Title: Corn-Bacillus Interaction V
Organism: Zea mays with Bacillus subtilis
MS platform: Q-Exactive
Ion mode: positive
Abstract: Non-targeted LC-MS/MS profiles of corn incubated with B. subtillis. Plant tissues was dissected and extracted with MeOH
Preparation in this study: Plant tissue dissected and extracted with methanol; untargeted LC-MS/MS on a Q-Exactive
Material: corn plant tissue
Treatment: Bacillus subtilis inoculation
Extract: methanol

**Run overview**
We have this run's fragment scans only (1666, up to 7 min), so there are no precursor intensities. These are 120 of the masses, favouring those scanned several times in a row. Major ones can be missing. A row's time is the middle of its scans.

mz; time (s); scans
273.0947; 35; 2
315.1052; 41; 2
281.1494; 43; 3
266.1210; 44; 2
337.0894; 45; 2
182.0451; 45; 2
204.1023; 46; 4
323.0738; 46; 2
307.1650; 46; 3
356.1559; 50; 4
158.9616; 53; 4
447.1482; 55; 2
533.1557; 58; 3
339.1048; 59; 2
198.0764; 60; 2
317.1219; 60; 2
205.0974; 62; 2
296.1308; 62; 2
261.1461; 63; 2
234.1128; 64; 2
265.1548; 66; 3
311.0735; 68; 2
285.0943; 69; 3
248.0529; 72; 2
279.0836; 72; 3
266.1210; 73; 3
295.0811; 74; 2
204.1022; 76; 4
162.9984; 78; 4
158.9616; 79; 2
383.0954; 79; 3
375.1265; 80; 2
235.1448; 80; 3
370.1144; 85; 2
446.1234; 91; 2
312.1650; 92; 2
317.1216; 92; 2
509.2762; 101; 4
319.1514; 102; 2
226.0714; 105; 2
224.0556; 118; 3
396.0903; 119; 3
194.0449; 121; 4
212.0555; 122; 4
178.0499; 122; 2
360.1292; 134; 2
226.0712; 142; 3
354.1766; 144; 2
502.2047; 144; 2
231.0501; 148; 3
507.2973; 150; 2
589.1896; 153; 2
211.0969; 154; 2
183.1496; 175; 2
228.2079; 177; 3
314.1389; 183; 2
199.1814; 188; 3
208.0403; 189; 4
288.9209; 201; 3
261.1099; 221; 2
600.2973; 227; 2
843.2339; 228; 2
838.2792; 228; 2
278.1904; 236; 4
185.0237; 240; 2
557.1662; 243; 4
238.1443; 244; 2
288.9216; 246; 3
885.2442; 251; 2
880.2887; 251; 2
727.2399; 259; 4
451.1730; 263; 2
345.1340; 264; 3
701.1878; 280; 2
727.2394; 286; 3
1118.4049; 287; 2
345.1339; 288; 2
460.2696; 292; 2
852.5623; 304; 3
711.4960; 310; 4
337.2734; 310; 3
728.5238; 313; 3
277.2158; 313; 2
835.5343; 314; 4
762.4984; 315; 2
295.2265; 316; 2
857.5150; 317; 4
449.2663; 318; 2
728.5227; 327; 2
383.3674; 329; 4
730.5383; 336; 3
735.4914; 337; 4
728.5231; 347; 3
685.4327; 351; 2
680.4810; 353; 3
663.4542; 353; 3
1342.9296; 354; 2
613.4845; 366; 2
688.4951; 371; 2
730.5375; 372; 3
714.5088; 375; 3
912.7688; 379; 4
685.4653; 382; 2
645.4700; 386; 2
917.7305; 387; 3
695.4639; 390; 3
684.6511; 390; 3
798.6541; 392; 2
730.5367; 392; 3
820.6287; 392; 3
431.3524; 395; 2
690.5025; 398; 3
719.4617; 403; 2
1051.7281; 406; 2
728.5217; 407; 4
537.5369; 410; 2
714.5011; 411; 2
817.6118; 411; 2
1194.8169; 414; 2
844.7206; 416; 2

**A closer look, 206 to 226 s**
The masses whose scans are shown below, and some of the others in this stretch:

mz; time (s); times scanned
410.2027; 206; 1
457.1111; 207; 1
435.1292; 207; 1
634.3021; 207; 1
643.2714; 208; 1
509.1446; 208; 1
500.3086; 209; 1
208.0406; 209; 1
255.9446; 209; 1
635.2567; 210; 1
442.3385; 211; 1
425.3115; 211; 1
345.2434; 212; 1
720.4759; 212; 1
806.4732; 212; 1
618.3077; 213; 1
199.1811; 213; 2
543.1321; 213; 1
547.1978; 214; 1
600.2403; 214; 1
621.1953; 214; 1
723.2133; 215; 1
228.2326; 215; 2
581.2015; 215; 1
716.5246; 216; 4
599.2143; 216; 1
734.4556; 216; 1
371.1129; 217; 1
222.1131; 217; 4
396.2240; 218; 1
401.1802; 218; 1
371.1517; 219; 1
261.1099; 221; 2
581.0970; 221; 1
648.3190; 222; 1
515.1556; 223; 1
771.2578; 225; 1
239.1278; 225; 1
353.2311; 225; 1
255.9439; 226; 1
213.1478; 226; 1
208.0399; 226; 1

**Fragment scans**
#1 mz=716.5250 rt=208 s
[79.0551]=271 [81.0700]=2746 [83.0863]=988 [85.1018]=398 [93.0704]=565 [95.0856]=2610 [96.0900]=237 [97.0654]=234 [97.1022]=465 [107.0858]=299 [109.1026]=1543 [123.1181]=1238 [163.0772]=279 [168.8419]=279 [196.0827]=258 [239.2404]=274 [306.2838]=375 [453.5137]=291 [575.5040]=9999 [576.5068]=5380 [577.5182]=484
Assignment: PE 34:2, C39H74NO8P, [M+H]+; phosphatidylethanolamine by its class-specific fragments.
Annotated peaks: 81.0700 C6H9+; 83.0863 C6H11+; 93.0704 C7H9+; 95.0856 C7H11+; 575.5040 C37H67O4+; 577.5182 C37H69O4+

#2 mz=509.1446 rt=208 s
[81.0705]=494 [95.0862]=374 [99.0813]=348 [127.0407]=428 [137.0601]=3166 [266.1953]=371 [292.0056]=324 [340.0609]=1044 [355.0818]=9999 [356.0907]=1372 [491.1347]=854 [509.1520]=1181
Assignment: Likely formula C27H24O10 ([M+H]+, ion C27H25O10+). (p = 0.84).
Chance of each structure for C27H24O10 [M+H]+: COc1cc(C2c3c(cc(OC)c(O)c3OC)-c3oc4cc(O)cc(O)c4c(=O)c3C2CO)ccc1O 0.14; something else 0.86
Annotated peaks: 81.0705 C6H9+; 137.0601 C8H9O2+; 355.0818 C19H15O7+; 356.0907 C19H16O7+•; 491.1347 C27H23O9+ (H2O lost)

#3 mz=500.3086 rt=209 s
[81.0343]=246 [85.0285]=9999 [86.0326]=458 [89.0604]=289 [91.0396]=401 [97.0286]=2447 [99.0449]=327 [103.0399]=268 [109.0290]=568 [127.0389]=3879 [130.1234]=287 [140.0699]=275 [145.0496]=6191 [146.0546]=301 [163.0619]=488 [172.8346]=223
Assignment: Likely formula C22H42O11 ([M+NH4]+, ion C22H46NO11+). (p = 0.99). Likely class: Fatty Acyls.
Chance of each structure for C22H42O11 [M+NH4]+: decyl beta-maltopyranoside, CCCCCCCCCCOC1OC(CO)C(OC2OC(CO)C(O)C(O)C2O)C(O)C1O 0.10; CCCCCCCCCCOC1OC(CO)C(O)C(O)C1OC1OC(CO)C(O)C(O)C1O 0.07; something else 0.83
Annotated peaks: 85.0285 C4H5O2+; 91.0396 C3H7O3+; 97.0286 C5H5O2+; 109.0290 C6H5O2+; 127.0389 C6H7O3+; 145.0496 C6H9O4+

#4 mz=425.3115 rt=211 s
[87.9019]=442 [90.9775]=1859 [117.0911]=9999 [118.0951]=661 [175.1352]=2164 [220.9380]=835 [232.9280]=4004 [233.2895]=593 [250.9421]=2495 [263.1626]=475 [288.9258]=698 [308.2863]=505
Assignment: [M+H]+ of C21H44O8, probably PPG (7), CC(O)COC(C)COC(C)COC(C)COC(C)COC(C)COC(C)CO. Much of the strong signal is not assigned to this ion.

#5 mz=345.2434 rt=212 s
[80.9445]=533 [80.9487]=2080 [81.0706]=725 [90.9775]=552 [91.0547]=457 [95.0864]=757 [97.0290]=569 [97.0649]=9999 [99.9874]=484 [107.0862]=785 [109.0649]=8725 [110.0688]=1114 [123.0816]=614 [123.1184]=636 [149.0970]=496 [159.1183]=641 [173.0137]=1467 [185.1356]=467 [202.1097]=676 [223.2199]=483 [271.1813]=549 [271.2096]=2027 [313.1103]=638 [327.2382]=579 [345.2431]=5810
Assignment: Likely formula C22H32O3 ([M+H]+, ion C22H33O3+). (p = 0.81). Likely class: Steroids and steroid derivatives. This scan alone may not settle the call.
Chance of each structure for C22H32O3 [M+H]+: 3-oxo-23,24-bisnor-4-cholenoate, CC(C(=O)O)C1CCC2C3CCC4=CC(=O)CCC4(C)C3CCC12C 0.45; CC(O)(C=O)C1CCC2C3CCC4=CC(=O)CCC4(C)C3CCC21C 0.05; Testosterone propionate, CCC(=O)OC1CCC2C3CC=C4CC(=O)CCC4(C)C3CCC12C 0.04; something else 0.46
Annotated peaks: 81.0706 C6H9+; 91.0547 C7H7+; 95.0864 C7H11+; 97.0290 C5H5O2+; 97.0649 C6H9O+; 107.0862 C8H11+; 109.0649 C7H9O+; 149.0970 C10H13O+; 345.2431 C22H33O3+ (precursor)

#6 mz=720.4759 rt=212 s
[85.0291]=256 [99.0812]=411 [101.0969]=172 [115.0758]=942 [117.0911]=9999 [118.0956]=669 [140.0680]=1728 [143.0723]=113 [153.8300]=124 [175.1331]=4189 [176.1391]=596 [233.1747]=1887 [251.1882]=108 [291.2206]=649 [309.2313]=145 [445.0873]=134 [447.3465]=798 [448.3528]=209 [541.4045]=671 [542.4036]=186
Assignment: Fragments with one fitting formula: 117.0911 C6H13O2+, 115.0758 C6H11O2+. No formula scored well. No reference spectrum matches.

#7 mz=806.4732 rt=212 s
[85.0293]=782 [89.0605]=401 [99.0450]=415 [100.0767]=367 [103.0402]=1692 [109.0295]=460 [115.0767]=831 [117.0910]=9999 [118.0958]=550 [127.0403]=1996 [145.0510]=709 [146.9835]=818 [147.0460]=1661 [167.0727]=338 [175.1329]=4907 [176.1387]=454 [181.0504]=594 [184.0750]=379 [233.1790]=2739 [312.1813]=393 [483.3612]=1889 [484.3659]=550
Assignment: Fragments with one fitting formula: 145.0510 C7H5N4+, 117.0910 C6H13O2+. No formula scored well. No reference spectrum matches.

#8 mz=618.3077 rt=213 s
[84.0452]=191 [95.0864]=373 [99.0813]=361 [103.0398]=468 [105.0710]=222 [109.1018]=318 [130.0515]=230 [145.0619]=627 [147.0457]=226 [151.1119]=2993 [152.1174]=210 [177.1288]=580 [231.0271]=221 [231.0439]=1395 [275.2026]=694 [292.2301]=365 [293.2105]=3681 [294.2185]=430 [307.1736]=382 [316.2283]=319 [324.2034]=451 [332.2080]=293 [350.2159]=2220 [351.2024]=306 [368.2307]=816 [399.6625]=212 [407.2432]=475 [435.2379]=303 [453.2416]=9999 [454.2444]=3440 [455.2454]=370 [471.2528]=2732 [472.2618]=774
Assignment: Best ion formula, uncertain: C28H48N3O10S+. (p = 0.67).
Chance of each structure for C28H47N3O10S [M+H]+: CCCCCC(O)C(C=CC(=O)CCCCCCCC(=O)O)SCC(NC(=O)CCC(N)C(=O)O)C(=O)NCC(=O)O (in silico) 0.13; something else 0.87
Annotated peaks: 103.0398 C4H7O3+; 151.1119 C10H15O+; 293.2105 C18H29O3+; 294.2185 C16H28N3O2+; 324.2034 C14H30NO7+; 407.2432 C23H35O6+; 453.2416 C23H37N2O5S+; 471.2528 C23H39N2O6S+; 472.2618 C26H38N3O3S+

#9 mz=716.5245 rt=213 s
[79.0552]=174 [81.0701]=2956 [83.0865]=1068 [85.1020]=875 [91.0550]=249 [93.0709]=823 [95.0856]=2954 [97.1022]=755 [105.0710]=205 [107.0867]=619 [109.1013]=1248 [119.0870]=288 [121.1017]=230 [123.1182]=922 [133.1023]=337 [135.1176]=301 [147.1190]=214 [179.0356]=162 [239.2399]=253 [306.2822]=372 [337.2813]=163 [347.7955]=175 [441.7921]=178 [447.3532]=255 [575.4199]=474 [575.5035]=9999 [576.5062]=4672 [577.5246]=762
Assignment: Lipid: PE 34:2 (C39H74NO8P, [M+H]+).
Annotated peaks: 81.0701 C6H9+; 83.0865 C6H11+; 85.1020 C6H13+; 93.0709 C7H9+; 95.0856 C7H11+; 97.1022 C7H13+; 109.1013 C8H13+; 575.5035 C37H67O4+

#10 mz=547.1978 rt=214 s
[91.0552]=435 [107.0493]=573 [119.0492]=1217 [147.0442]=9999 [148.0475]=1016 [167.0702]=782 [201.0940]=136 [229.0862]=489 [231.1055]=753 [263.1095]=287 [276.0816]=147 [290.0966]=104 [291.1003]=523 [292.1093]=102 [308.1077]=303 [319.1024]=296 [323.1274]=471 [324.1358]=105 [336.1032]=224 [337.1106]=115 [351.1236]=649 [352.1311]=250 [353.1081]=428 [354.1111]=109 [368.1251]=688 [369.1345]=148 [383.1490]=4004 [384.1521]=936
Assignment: Likely formula C31H30O9 ([M+H]+, ion C31H31O9+). (p = 0.75).
Annotated peaks: 91.0552 C7H7+; 107.0493 C7H7O+; 119.0492 C8H7O+; 147.0442 C9H7O2+; 167.0702 C9H11O3+; 229.0862 C14H13O3+; 323.1274 C20H19O4+; 351.1236 C21H19O5+; 383.1490 C22H23O6+

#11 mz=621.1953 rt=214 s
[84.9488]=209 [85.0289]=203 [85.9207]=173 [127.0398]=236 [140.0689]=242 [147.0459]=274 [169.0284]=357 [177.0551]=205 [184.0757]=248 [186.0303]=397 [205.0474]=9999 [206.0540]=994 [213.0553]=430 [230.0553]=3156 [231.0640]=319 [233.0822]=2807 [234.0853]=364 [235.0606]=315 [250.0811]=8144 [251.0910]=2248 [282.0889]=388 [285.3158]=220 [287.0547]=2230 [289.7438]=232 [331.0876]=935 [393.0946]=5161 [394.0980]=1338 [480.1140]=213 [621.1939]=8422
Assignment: Likely formula C31H34O12 ([M+Na]+, ion C31H34NaO12+). (p = 0.98).
Chance of each structure for C31H34O12 [M+Na]+: COc1cc(C(O)C(CO)Oc2c(OC)cc(C3Oc4c(O)cc(C=CC=O)cc4C3CO)cc2OC)cc(OC)c1O (in silico) 0.12; COc1cc(C(O)C(CO)Oc2c(OC)cc(C3Oc4c(OC)cc(C=CC(=O)O)cc4C3CO)cc2OC)ccc1O (in silico) 0.03; something else 0.85
Annotated peaks: 205.0474 C9H10NaO4+; 213.0553 C13H9O3+; 230.0553 C11H11NaO4+•; 250.0811 C11H15NaO5+•; 251.0910 C13H15O5+; 287.0547 C15H11O6+; 331.0876 C10H19O12+; 393.0946 C20H18NaO7+; 621.1939 C31H34NaO12+ (precursor)

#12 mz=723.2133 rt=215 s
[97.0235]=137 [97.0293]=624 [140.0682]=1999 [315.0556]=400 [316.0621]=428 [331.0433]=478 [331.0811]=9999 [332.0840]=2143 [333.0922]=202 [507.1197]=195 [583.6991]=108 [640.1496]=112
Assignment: Best ion formula, uncertain: C33H39O18+. (p = 0.79).
Annotated peaks: 97.0293 C5H5O2+; 331.0811 C17H15O7+

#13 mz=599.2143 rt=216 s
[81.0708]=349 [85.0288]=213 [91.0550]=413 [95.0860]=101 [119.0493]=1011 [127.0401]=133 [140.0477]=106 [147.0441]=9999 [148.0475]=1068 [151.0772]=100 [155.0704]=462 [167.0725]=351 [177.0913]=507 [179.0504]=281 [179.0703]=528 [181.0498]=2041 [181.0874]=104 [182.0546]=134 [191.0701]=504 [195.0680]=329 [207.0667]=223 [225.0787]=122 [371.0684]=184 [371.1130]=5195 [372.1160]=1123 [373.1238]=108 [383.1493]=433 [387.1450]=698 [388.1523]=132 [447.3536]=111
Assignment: Appears at about the same time as scan 11, and the two masses fit one molecule, C31H34O12, as [M+Na]+ there and [M+H]+ here. So this ion is probably C31H35O12+.
Annotated peaks: 91.0550 C7H7+; 119.0493 C8H7O+; 147.0441 C9H7O2+; 155.0704 C8H11O3+; 177.0913 C11H13O2+; 179.0703 C10H11O3+; 181.0498 C9H9O4+; 191.0701 C11H11O3+; 371.1130 C20H19O7+; 383.1493 C22H23O6+; 387.1450 C21H23O7+

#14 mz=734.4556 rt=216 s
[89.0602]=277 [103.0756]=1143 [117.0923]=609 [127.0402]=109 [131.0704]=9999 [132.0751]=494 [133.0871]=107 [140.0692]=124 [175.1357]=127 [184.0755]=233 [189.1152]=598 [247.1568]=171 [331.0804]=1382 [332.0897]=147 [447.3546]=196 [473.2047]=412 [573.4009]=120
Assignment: Fragments with one fitting formula: 131.0704 C6H11O3+, 103.0756 C5H11O2+. No formula scored well. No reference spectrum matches.

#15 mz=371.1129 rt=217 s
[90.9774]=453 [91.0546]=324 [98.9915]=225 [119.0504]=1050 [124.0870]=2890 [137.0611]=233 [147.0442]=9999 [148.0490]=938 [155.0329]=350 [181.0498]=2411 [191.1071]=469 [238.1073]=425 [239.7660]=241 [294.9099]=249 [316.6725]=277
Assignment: Best ion formula, uncertain: C20H19O7+. Another ion of the same compound would help confirm this. (p = 0.50).
Annotated peaks: 147.0442 C9H7O2+; 181.0498 C9H9O4+; 191.1071 C12H15O2+

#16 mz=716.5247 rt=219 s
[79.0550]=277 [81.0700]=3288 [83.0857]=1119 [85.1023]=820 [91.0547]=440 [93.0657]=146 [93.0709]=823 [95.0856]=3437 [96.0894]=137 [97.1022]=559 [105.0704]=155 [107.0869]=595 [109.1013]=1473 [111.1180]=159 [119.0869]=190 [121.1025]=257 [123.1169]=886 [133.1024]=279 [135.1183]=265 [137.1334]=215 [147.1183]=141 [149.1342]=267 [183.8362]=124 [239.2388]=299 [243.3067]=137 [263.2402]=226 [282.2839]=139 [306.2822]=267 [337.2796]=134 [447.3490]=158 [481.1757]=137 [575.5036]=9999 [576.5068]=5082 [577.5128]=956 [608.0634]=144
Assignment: Fragments are those of a phosphatidylethanolamine. Mass fits PE 34:2, C39H74NO8P, as [M+H]+.
Annotated peaks: 81.0700 C6H9+; 83.0857 C6H11+; 91.0547 C7H7+; 93.0709 C7H9+; 95.0856 C7H11+; 109.1013 C8H13+; 123.1169 C9H15+; 575.5036 C37H67O4+

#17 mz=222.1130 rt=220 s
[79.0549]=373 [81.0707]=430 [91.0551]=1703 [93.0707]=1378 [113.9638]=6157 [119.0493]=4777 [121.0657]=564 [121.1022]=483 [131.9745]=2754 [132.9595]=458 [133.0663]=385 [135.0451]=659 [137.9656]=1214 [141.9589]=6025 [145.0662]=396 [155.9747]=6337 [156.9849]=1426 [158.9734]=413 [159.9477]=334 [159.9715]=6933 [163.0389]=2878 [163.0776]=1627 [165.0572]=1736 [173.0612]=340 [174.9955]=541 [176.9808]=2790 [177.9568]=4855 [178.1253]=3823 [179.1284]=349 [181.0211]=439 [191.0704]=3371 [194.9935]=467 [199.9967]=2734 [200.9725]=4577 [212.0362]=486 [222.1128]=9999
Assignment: Best ion formula, uncertain: C12H16NO3+. This scan alone may not settle the call. Much of the strong signal is not assigned to this ion.

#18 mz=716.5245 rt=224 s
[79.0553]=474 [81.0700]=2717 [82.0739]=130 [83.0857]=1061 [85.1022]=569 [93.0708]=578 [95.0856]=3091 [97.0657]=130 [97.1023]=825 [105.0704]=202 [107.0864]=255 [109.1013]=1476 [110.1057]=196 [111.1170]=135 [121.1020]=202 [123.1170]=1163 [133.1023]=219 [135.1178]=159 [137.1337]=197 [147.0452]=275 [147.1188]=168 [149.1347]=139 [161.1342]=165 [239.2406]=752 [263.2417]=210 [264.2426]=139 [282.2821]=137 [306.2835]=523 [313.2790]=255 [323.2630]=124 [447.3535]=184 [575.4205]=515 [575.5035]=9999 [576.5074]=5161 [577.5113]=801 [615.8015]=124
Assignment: Fragments are those of a phosphatidylethanolamine. Mass fits PE 34:2, C39H74NO8P, as [M+H]+.
Annotated peaks: 79.0553 C6H7+; 81.0700 C6H9+; 83.0857 C6H11+; 85.1022 C6H13+; 93.0708 C7H9+; 95.0856 C7H11+; 109.1013 C8H13+; 123.1170 C9H15+; 575.5035 C37H67O4+

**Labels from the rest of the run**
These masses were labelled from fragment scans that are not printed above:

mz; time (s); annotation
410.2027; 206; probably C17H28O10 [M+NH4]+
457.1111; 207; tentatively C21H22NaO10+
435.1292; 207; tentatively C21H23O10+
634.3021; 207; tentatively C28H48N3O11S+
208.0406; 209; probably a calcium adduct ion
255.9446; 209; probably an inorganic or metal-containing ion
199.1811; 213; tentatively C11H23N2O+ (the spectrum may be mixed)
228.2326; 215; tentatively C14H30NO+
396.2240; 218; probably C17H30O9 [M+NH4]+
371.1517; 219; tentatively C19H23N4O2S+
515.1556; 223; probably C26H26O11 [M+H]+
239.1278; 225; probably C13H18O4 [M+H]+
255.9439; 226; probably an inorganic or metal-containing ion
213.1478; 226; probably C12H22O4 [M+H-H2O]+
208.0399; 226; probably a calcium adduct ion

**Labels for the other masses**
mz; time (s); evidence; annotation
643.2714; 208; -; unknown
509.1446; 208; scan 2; probably C27H24O10 [M+H]+
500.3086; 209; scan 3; probably C22H42O11 [M+NH4]+
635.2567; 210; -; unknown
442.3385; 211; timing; probably [M+NH4]+ of the molecule that gives 425.3115 (likely PPG (7)), usually a lab contaminant
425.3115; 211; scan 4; likely PPG (7), C21H44O8 [M+H]+ (the spectrum may be mixed), usually a lab contaminant
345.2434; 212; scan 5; probably C22H32O3 [M+H]+
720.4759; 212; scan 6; unknown
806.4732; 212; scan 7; unknown
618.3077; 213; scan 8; tentatively C28H48N3O10S+
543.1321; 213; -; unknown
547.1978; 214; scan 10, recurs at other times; probably C31H30O9 [M+H]+ (perhaps background, or a peak's tail)
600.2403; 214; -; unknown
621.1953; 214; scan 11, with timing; probably [M+Na]+ of the molecule that gives 599.2143 (C31H34O12)
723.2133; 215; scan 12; tentatively C33H39O18+
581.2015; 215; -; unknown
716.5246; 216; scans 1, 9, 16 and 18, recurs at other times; PE 34:2, C39H74NO8P [M+H]+ (perhaps background, or a peak's tail)
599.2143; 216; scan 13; probably C31H34O12 [M+H]+
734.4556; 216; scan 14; unknown
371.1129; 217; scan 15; tentatively C20H19O7+
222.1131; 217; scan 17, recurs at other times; tentatively C12H16NO3+ (the spectrum may be mixed) (perhaps background, or a peak's tail)
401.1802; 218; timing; probably [M+Na]+ of the molecule that gives 396.2240 (C17H30O9)
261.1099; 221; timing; probably [M+Na]+ of the molecule that gives 239.1278 (C13H18O4)
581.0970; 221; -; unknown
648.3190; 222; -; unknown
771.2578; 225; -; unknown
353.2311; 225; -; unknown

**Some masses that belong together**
- At 211 s, 2 masses probably come from one molecule, likely PPG (7) (C21H44O8), usually a lab contaminant: 425.3115 [M+H]+ and 442.3385 [M+NH4]+.
- At 216 s, 2 masses probably come from one molecule, C31H34O12: 599.2143 [M+H]+ and 621.1953 [M+Na]+.
- At 218 s, 2 masses probably come from one molecule, C17H30O9: 396.2240 [M+NH4]+ and 401.1802 [M+Na]+.
- At 225 s, 2 masses probably come from one molecule, C13H18O4: 239.1278 [M+H]+ and 261.1099 [M+Na]+.